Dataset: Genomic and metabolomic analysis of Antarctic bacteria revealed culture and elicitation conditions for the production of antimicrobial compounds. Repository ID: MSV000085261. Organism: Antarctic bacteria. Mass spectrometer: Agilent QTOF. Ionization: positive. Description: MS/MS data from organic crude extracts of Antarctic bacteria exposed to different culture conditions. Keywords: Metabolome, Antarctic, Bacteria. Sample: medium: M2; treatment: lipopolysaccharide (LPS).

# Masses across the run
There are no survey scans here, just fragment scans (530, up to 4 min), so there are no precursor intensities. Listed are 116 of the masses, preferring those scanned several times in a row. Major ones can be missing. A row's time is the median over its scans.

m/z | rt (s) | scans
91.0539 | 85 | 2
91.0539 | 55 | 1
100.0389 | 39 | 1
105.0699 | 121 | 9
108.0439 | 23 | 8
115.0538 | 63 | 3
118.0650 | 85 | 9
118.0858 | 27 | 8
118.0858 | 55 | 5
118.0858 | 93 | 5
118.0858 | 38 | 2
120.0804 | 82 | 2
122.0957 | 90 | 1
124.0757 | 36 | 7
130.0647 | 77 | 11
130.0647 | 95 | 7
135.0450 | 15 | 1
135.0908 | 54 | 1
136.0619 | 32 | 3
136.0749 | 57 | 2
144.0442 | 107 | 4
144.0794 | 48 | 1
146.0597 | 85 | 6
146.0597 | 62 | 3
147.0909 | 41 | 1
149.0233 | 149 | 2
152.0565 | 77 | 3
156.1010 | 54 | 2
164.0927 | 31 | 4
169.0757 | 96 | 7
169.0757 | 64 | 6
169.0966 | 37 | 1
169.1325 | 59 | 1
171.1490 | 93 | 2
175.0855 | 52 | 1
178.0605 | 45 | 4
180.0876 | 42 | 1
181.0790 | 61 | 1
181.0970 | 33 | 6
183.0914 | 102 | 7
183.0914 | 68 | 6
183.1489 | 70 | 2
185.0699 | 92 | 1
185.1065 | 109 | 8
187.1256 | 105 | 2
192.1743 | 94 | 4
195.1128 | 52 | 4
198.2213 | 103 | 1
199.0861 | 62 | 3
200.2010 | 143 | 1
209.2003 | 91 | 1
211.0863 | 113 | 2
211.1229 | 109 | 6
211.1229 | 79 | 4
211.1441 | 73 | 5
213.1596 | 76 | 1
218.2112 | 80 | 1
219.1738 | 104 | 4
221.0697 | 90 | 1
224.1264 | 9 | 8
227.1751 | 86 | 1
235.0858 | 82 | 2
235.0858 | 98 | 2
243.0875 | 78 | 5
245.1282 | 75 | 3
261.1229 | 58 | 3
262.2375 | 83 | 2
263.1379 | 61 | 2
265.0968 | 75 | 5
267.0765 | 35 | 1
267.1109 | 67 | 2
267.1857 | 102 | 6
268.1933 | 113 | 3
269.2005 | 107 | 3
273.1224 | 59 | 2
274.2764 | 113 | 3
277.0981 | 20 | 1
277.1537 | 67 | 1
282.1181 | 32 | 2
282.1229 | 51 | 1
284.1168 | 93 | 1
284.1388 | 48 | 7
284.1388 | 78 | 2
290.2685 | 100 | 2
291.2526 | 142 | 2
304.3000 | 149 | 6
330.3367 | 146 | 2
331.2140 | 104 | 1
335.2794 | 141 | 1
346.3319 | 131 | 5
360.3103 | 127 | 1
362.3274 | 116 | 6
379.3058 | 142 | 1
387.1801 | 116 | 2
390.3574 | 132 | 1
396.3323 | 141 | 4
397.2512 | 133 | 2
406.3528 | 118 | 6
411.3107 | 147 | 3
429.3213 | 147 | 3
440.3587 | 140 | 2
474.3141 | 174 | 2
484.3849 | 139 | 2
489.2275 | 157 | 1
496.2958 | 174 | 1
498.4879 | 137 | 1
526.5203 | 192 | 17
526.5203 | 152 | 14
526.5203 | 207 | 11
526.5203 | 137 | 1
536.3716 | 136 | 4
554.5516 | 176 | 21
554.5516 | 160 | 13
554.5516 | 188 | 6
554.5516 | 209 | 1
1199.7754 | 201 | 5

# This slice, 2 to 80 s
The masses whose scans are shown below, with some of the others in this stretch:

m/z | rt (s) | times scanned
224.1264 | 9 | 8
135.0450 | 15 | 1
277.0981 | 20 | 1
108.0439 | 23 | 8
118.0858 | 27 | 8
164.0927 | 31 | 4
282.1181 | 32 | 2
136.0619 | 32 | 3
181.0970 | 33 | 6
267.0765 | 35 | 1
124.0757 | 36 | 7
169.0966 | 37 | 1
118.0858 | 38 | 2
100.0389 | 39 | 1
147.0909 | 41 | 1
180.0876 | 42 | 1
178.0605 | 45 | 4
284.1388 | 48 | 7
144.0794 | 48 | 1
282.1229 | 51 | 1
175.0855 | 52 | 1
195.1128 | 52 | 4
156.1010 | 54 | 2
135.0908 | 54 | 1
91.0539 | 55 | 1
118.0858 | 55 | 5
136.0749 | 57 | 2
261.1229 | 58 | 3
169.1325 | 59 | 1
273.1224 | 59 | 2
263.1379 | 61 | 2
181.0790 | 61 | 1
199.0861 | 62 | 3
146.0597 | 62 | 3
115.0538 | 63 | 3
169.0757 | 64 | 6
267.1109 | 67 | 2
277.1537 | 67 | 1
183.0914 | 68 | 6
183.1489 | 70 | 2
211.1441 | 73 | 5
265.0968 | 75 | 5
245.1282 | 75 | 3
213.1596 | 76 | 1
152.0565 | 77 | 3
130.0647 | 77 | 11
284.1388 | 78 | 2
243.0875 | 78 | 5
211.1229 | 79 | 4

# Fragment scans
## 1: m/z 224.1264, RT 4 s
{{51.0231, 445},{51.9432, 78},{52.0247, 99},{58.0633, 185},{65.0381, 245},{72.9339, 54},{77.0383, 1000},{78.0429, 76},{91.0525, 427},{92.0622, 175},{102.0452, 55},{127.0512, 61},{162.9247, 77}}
Ion formula C12H18NO3+; adduct and structure open. This scan alone may not settle the call. Estimated probability 0.96.
Annotated peaks:
- m/z 51.0231 C4H3+
- m/z 65.0381 C5H5+
- m/z 77.0383 C6H5+
- m/z 91.0525 C7H7+

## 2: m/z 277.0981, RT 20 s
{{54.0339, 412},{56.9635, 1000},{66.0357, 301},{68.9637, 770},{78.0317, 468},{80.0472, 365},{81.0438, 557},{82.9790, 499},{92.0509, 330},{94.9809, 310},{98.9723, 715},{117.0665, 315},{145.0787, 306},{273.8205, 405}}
Fragments with one fitting formula: 54.0339 C3H4N+.

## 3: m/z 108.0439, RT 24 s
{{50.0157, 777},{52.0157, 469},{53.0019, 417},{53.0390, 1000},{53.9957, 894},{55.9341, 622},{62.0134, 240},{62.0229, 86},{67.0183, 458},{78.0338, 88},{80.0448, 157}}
Ion formula C6H6NO+; adduct and structure open. Estimated probability 0.94.
Annotated peaks:
- m/z 53.0019 C3HO+
- m/z 53.0390 C4H5+
- m/z 53.9957 C2NO+
- m/z 67.0183 C4H3O+
- m/z 78.0338 C5H4N+

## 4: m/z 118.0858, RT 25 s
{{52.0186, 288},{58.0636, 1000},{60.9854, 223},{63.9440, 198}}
Ion formula C5H12NO2+; adduct and structure open. Estimated probability 0.99.
Annotated peaks:
- m/z 52.0186 C3H2N+
- m/z 58.0636 C3H8N+

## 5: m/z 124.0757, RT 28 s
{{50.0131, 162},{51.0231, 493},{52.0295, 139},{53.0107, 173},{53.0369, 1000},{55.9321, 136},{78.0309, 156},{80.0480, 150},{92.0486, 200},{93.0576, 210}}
C7H10NO+; most likely C7H9NO as [M+H]+. No structure assigned. Estimated probability 0.94. Class: Pyridines and derivatives.
Annotated peaks:
- m/z 51.0231 C4H3+
- m/z 53.0369 C4H5+
- m/z 80.0480 C5H6N+
- m/z 92.0486 C6H6N+

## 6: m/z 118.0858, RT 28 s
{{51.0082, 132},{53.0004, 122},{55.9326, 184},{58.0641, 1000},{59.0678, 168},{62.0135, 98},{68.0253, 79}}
Tentative composition C5H12NO2+. Estimated probability 0.85.
Annotated peaks:
- m/z 53.0004 C3HO+
- m/z 58.0641 C3H8N+

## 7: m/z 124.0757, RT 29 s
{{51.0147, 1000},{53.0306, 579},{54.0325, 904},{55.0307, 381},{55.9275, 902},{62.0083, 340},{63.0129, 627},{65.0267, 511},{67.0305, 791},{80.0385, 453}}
Ion formula C7H10NO+; adduct and structure open. This scan alone may not settle the call. Some main peaks are unassigned, so the spectrum may be mixed.

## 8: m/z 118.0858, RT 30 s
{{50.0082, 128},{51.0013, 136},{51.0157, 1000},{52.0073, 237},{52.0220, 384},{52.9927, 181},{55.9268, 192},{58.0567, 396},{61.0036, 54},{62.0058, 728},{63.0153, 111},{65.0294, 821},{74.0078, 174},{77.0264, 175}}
Tentative composition C5H12NO2+. Some main peaks are unassigned, so the spectrum may be mixed.

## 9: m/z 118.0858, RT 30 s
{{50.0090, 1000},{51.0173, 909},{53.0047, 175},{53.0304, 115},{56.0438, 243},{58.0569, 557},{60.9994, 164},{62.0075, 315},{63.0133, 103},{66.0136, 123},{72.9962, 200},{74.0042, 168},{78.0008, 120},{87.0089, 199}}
Ion formula C5H12NO2+; adduct and structure open. This scan alone may not settle the call. Some main peaks are unassigned, so the spectrum may be mixed.

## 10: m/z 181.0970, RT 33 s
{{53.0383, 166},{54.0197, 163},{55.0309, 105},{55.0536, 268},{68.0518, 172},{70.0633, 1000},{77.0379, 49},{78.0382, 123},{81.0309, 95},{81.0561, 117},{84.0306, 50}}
Ion formula C9H13N2O2+; adduct and structure open. Estimated probability 0.99.
Annotated peaks:
- m/z 53.0383 C4H5+
- m/z 55.0536 C4H7+
- m/z 70.0633 C4H8N+
- m/z 77.0379 C6H5+

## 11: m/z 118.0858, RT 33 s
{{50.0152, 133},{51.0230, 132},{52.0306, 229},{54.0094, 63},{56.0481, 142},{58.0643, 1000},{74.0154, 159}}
Ion formula C5H12NO2+; adduct and structure open. Estimated probability 0.98.
Annotated peaks:
- m/z 51.0230 C4H3+
- m/z 56.0481 C3H6N+
- m/z 58.0643 C3H8N+

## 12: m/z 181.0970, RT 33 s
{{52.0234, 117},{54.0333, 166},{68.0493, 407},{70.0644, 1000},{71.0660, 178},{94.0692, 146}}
Ion formula C9H13N2O2+; adduct and structure open. Estimated probability 0.99.
Annotated peaks:
- m/z 54.0333 C3H4N+
- m/z 68.0493 C4H6N+
- m/z 70.0644 C4H8N+

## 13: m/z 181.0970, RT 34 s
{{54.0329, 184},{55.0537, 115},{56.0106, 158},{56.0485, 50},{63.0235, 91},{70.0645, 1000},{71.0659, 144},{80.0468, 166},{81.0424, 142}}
Ion formula C9H13N2O2+; adduct and structure open. Estimated probability 1.00.
Annotated peaks:
- m/z 54.0329 C3H4N+
- m/z 55.0537 C4H7+
- m/z 56.0485 C3H6N+
- m/z 63.0235 C5H3+
- m/z 70.0645 C4H8N+

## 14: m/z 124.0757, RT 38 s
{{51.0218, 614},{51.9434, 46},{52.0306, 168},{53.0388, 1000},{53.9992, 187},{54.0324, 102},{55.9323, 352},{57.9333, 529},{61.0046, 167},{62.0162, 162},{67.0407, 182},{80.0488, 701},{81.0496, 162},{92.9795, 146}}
C7H10NO+; most likely C7H9NO as [M+H]+. No structure assigned. Estimated probability 0.93.
Annotated peaks:
- m/z 51.0218 C4H3+
- m/z 53.0388 C4H5+
- m/z 54.0324 C3H4N+
- m/z 80.0488 C5H6N+

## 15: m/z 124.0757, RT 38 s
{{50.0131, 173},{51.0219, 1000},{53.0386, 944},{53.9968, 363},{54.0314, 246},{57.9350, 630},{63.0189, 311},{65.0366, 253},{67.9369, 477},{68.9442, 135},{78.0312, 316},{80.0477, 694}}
C7H10NO+; most likely C7H9NO as [M+H]+. No structure assigned. Estimated probability 0.94.
Annotated peaks:
- m/z 51.0219 C4H3+
- m/z 53.0386 C4H5+
- m/z 53.9968 C2NO+
- m/z 80.0477 C5H6N+

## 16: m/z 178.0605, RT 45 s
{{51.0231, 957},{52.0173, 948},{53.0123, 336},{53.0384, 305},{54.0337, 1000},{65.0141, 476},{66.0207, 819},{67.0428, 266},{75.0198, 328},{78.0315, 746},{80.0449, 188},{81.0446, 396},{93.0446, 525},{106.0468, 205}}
C8H8N3O2+; most likely C8H7N3O2 as [M+H]+. No structure assigned. Estimated probability 0.81.
Annotated peaks:
- m/z 51.0231 C4H3+
- m/z 52.0173 C3H2N+
- m/z 53.0123 C2HN2+
- m/z 53.0384 C4H5+
- m/z 54.0337 C3H4N+
- m/z 65.0141 C3HN2+
- m/z 81.0446 C4H5N2+
- m/z 93.0446 C5H5N2+
Ranked candidates for C8H7N3O2 [M+H]+:
- 2-methylimidazo[1,2-b]pyridazine-3-carboxylic acid, Cc1nc2cccnn2c1C(=O)O (0.17)
- 3-methyl-2H-pyrazolo[3,4-b]pyridine-5-carboxylic acid, Cc1[nH]nc2ncc(C(=O)O)cc12 (0.03)
- other (0.80)

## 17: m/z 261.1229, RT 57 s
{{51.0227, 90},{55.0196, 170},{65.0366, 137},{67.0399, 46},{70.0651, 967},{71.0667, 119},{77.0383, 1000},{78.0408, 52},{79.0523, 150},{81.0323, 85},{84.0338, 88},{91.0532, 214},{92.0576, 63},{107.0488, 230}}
[M+H]+ of C14H16N2O3: cyclo(tyrosyl-prolyl), O=C1NC(Cc2ccc(O)cc2)C(=O)N2CCCC12, or an isomer much like it. Estimated probability 0.91. Class: Carboxylic acids and derivatives.
Annotated peaks:
- m/z 51.0227 C4H3+
- m/z 70.0651 C4H8N+
- m/z 77.0383 C6H5+
- m/z 79.0523 C6H7+
- m/z 81.0323 C5H5O+
- m/z 91.0532 C7H7+
- m/z 107.0488 C7H7O+

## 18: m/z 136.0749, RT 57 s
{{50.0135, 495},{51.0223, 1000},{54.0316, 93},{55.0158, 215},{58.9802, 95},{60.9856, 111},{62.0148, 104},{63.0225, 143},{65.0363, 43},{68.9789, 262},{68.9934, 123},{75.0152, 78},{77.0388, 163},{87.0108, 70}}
Ion formula C8H10NO+; adduct and structure open. Estimated probability 0.93.
Annotated peaks:
- m/z 51.0223 C4H3+
- m/z 63.0225 C5H3+
- m/z 77.0388 C6H5+

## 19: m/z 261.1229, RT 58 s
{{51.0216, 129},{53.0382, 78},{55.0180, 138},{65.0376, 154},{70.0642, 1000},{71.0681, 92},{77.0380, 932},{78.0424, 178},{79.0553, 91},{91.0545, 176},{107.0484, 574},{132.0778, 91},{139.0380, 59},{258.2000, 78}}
[M+H]+ of C14H16N2O3: cyclo(tyrosyl-prolyl), O=C1NC(Cc2ccc(O)cc2)C(=O)N2CCCC12, or an isomer much like it. Estimated probability 0.91. Class: Carboxylic acids and derivatives.
Annotated peaks:
- m/z 51.0216 C4H3+
- m/z 53.0382 C4H5+
- m/z 55.0180 C3H3O+
- m/z 65.0376 C5H5+
- m/z 70.0642 C4H8N+
- m/z 77.0380 C6H5+
- m/z 79.0553 C6H7+
- m/z 91.0545 C7H7+
- m/z 107.0484 C7H7O+
- m/z 139.0380 C7H7O3+

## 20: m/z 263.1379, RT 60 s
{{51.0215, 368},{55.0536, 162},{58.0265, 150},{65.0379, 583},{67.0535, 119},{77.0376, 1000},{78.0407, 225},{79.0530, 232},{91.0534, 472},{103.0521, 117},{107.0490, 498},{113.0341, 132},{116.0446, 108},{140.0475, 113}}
C14H19N2O3+; most likely C14H18N2O3 as [M+H]+. No structure assigned. Estimated probability 0.95.
Annotated peaks:
- m/z 51.0215 C4H3+
- m/z 55.0536 C4H7+
- m/z 65.0379 C5H5+
- m/z 67.0535 C5H7+
- m/z 77.0376 C6H5+
- m/z 79.0530 C6H7+
- m/z 91.0534 C7H7+
- m/z 107.0490 C7H7O+
- m/z 113.0341 C4H5N2O2+
- m/z 140.0475 C10H6N+

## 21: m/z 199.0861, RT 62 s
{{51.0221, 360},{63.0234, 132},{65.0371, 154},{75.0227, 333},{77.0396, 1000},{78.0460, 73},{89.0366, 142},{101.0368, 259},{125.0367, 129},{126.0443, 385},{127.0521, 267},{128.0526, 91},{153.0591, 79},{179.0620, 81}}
C12H11N2O+; most likely C12H10N2O as [M+H]+. No structure assigned. Estimated probability 0.98.
Annotated peaks:
- m/z 51.0221 C4H3+
- m/z 63.0234 C5H3+
- m/z 65.0371 C5H5+
- m/z 77.0396 C6H5+
- m/z 101.0368 C8H5+

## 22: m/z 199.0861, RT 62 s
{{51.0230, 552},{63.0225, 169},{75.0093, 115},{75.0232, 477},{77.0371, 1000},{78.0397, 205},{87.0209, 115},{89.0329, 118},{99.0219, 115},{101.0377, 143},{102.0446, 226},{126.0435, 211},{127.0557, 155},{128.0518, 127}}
C12H11N2O+; most likely C12H10N2O as [M+H]+. No structure assigned. Estimated probability 0.97.
Annotated peaks:
- m/z 51.0230 C4H3+
- m/z 63.0225 C5H3+
- m/z 77.0371 C6H5+
- m/z 101.0377 C8H5+

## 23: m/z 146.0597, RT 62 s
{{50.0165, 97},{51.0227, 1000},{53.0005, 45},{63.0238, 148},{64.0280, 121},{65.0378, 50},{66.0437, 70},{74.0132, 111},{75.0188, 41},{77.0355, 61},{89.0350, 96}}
Ion formula C9H8NO+; adduct and structure open. Estimated probability 1.00.
Annotated peaks:
- m/z 51.0227 C4H3+
- m/z 53.0005 C3HO+
- m/z 63.0238 C5H3+
- m/z 65.0378 C5H5+

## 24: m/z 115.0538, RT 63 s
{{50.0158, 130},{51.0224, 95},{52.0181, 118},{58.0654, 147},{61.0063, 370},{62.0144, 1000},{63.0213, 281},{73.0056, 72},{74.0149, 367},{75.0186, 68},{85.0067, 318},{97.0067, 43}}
Ion formula C9H7+; adduct and structure open. May be an in-source fragment. Estimated probability 0.90.
Annotated peaks:
- m/z 51.0224 C4H3+
- m/z 63.0213 C5H3+

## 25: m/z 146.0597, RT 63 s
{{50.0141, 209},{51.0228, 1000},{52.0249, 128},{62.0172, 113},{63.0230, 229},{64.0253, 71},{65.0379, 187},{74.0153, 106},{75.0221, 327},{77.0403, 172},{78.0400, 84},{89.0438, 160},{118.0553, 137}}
Ion formula C9H8NO+; adduct and structure open. Estimated probability 1.00.
Annotated peaks:
- m/z 51.0228 C4H3+
- m/z 63.0230 C5H3+
- m/z 65.0379 C5H5+

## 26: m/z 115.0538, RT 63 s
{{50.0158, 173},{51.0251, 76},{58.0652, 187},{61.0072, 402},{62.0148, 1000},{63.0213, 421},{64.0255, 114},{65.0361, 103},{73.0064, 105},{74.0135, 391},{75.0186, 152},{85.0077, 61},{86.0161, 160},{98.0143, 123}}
Tentative composition C9H7+. May be an in-source fragment. Estimated probability 0.90.
Annotated peaks:
- m/z 63.0213 C5H3+

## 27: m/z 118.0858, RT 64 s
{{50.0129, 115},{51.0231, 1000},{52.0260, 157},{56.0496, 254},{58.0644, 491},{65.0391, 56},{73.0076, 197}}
Ion formula C5H12NO2+; adduct and structure open. Estimated probability 0.96.
Annotated peaks:
- m/z 51.0231 C4H3+
- m/z 56.0496 C3H6N+
- m/z 58.0644 C3H8N+
- m/z 65.0391 C5H5+

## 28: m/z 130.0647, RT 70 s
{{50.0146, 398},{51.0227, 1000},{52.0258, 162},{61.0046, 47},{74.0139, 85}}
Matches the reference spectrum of Quinoline. Formula C9H7N, ion [M+H]+, structure c1ccc2ncccc2c1. Belongs to Organoheterocyclic compounds / Quinolines and derivatives.
Annotated peaks:
- m/z 51.0227 C4H3+

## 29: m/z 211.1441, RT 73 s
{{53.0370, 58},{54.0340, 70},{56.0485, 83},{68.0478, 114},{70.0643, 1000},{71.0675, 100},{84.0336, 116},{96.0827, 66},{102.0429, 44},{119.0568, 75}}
C11H19N2O2+; most likely C11H18N2O2 as [M+H]+. No structure assigned. Estimated probability 0.93. Class: Carboxylic acids and derivatives.
Annotated peaks:
- m/z 53.0370 C4H5+
- m/z 54.0340 C3H4N+
- m/z 56.0485 C3H6N+
- m/z 68.0478 C4H6N+
- m/z 70.0643 C4H8N+
Ranked candidates for C11H18N2O2 [M+H]+:
- Cyclo(proline-leucine), CC(C)CC1NC(=O)C2CCCN2C1=O (0.49)
- other (0.51)

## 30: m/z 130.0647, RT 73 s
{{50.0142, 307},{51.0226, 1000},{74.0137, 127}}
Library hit: Quinoline; C9H7N; [M+H]+; c1ccc2ncccc2c1. Class: Organoheterocyclic compounds / Quinolines and derivatives.
Annotated peaks:
- m/z 51.0226 C4H3+

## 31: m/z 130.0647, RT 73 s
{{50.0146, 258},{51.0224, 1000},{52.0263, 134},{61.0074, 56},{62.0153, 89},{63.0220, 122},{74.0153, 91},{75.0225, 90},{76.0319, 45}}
Putatively Quinoline (C9H7N, [M+H]+): c1ccc2ncccc2c1. Belongs to Organoheterocyclic compounds / Quinolines and derivatives.
Annotated peaks:
- m/z 51.0224 C4H3+
- m/z 63.0220 C5H3+

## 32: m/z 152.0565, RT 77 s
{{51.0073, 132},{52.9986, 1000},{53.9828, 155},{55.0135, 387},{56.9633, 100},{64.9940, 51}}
Ion formula C5H6N5O+; adduct and structure open. This scan alone may not settle the call. Some main peaks are unassigned, so the spectrum may be mixed.

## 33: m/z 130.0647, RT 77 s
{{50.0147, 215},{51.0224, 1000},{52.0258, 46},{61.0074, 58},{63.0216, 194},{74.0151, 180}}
[M+H]+, C9H7N, c1ccc2ncccc2c1, Quinoline [level 2]. Class: Quinolines and derivatives.
Annotated peaks:
- m/z 51.0224 C4H3+
- m/z 63.0216 C5H3+

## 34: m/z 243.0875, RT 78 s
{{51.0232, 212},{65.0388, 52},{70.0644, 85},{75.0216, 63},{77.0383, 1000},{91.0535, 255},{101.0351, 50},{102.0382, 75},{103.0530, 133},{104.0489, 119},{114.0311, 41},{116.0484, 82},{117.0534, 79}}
Formula C12H10N4O2, ion [M+H]+. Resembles lumichrome (Cc1cc2nc3[nH]c(=O)[nH]c(=O)c3nc2cc1C) but not peak for peak; possibly an isomer. Class: Pteridines and derivatives.
Annotated peaks:
- m/z 51.0232 C4H3+
- m/z 65.0388 C5H5+
- m/z 77.0383 C6H5+
- m/z 91.0535 C7H7+
- m/z 101.0351 C3H5N2O2+
- m/z 103.0530 C8H7+
- m/z 104.0489 C7H6N+
- m/z 116.0484 C8H6N+

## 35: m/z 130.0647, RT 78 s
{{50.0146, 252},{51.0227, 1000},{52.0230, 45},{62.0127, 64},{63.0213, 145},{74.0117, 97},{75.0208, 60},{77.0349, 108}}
[M+H]+, C9H7N, c12ccccc1cccn2, Quinoline [level 2]. Compound class: Organoheterocyclic compounds > Quinolines and derivatives.
Annotated peaks:
- m/z 51.0227 C4H3+
- m/z 63.0213 C5H3+

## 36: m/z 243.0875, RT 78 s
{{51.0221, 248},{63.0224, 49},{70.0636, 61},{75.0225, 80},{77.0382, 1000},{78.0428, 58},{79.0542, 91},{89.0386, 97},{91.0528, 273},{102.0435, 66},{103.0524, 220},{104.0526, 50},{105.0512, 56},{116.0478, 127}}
Formula C12H10N4O2, ion [M+H]+. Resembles lumichrome (Cc1cc2nc3[nH]c(=O)[nH]c(=O)c3nc2cc1C) but not peak for peak; possibly an isomer. Compound class: Organoheterocyclic compounds > Pteridines and derivatives.
Annotated peaks:
- m/z 51.0221 C4H3+
- m/z 63.0224 C5H3+
- m/z 77.0382 C6H5+
- m/z 89.0386 C7H5+
- m/z 91.0528 C7H7+
- m/z 103.0524 C8H7+
- m/z 116.0478 C8H6N+

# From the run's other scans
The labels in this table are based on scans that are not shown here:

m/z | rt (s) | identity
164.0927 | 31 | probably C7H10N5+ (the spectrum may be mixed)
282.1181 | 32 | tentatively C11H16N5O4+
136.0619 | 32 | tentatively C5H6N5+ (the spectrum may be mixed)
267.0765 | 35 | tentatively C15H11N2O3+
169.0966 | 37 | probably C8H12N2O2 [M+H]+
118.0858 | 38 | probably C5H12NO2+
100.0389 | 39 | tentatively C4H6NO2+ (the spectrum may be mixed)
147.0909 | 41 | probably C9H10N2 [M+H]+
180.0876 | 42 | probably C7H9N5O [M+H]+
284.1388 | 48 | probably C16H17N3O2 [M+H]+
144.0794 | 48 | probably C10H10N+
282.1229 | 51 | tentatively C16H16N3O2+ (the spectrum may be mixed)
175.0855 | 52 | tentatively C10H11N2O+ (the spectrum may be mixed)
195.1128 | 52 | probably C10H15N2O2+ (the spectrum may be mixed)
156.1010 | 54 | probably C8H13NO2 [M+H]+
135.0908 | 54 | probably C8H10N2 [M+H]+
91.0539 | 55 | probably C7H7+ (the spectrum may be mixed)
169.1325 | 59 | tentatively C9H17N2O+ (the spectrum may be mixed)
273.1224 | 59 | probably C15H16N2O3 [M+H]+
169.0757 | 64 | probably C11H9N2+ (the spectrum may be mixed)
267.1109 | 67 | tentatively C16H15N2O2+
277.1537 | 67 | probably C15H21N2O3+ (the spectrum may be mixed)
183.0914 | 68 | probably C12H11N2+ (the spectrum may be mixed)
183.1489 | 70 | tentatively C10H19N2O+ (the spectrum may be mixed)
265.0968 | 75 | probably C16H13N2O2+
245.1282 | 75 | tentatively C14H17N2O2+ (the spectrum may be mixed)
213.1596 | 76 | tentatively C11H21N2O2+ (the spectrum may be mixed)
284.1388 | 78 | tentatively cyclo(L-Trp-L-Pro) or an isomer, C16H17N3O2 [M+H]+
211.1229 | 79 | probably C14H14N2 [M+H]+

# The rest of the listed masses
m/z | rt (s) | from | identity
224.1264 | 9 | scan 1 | probably C12H18NO3+
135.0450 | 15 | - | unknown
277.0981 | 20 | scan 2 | unknown
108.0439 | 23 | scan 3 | C6H6NO+
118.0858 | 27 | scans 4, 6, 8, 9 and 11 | C5H12NO2+
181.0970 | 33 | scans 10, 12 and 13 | C9H13N2O2+
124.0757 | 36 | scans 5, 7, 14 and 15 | probably C7H9NO [M+H]+
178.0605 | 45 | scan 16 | probably C8H7N3O2 [M+H]+
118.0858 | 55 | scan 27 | C5H12NO2+
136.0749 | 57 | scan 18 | C8H10NO+
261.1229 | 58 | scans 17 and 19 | cyclo(tyrosyl-prolyl) or an isomer, C14H16N2O3 [M+H]+
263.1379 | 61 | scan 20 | probably C14H18N2O3 [M+H]+
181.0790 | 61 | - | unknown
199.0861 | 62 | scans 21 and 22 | probably C12H10N2O [M+H]+
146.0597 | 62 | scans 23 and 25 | C9H8NO+
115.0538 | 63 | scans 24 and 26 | probably C9H7+
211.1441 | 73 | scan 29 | probably C11H18N2O2 [M+H]+
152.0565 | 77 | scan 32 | probably C5H6N5O+ (the spectrum may be mixed)
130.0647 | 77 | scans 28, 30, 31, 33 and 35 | putatively Quinoline, C9H7N [M+H]+
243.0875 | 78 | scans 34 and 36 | tentatively lumichrome or an isomer, C12H10N4O2 [M+H]+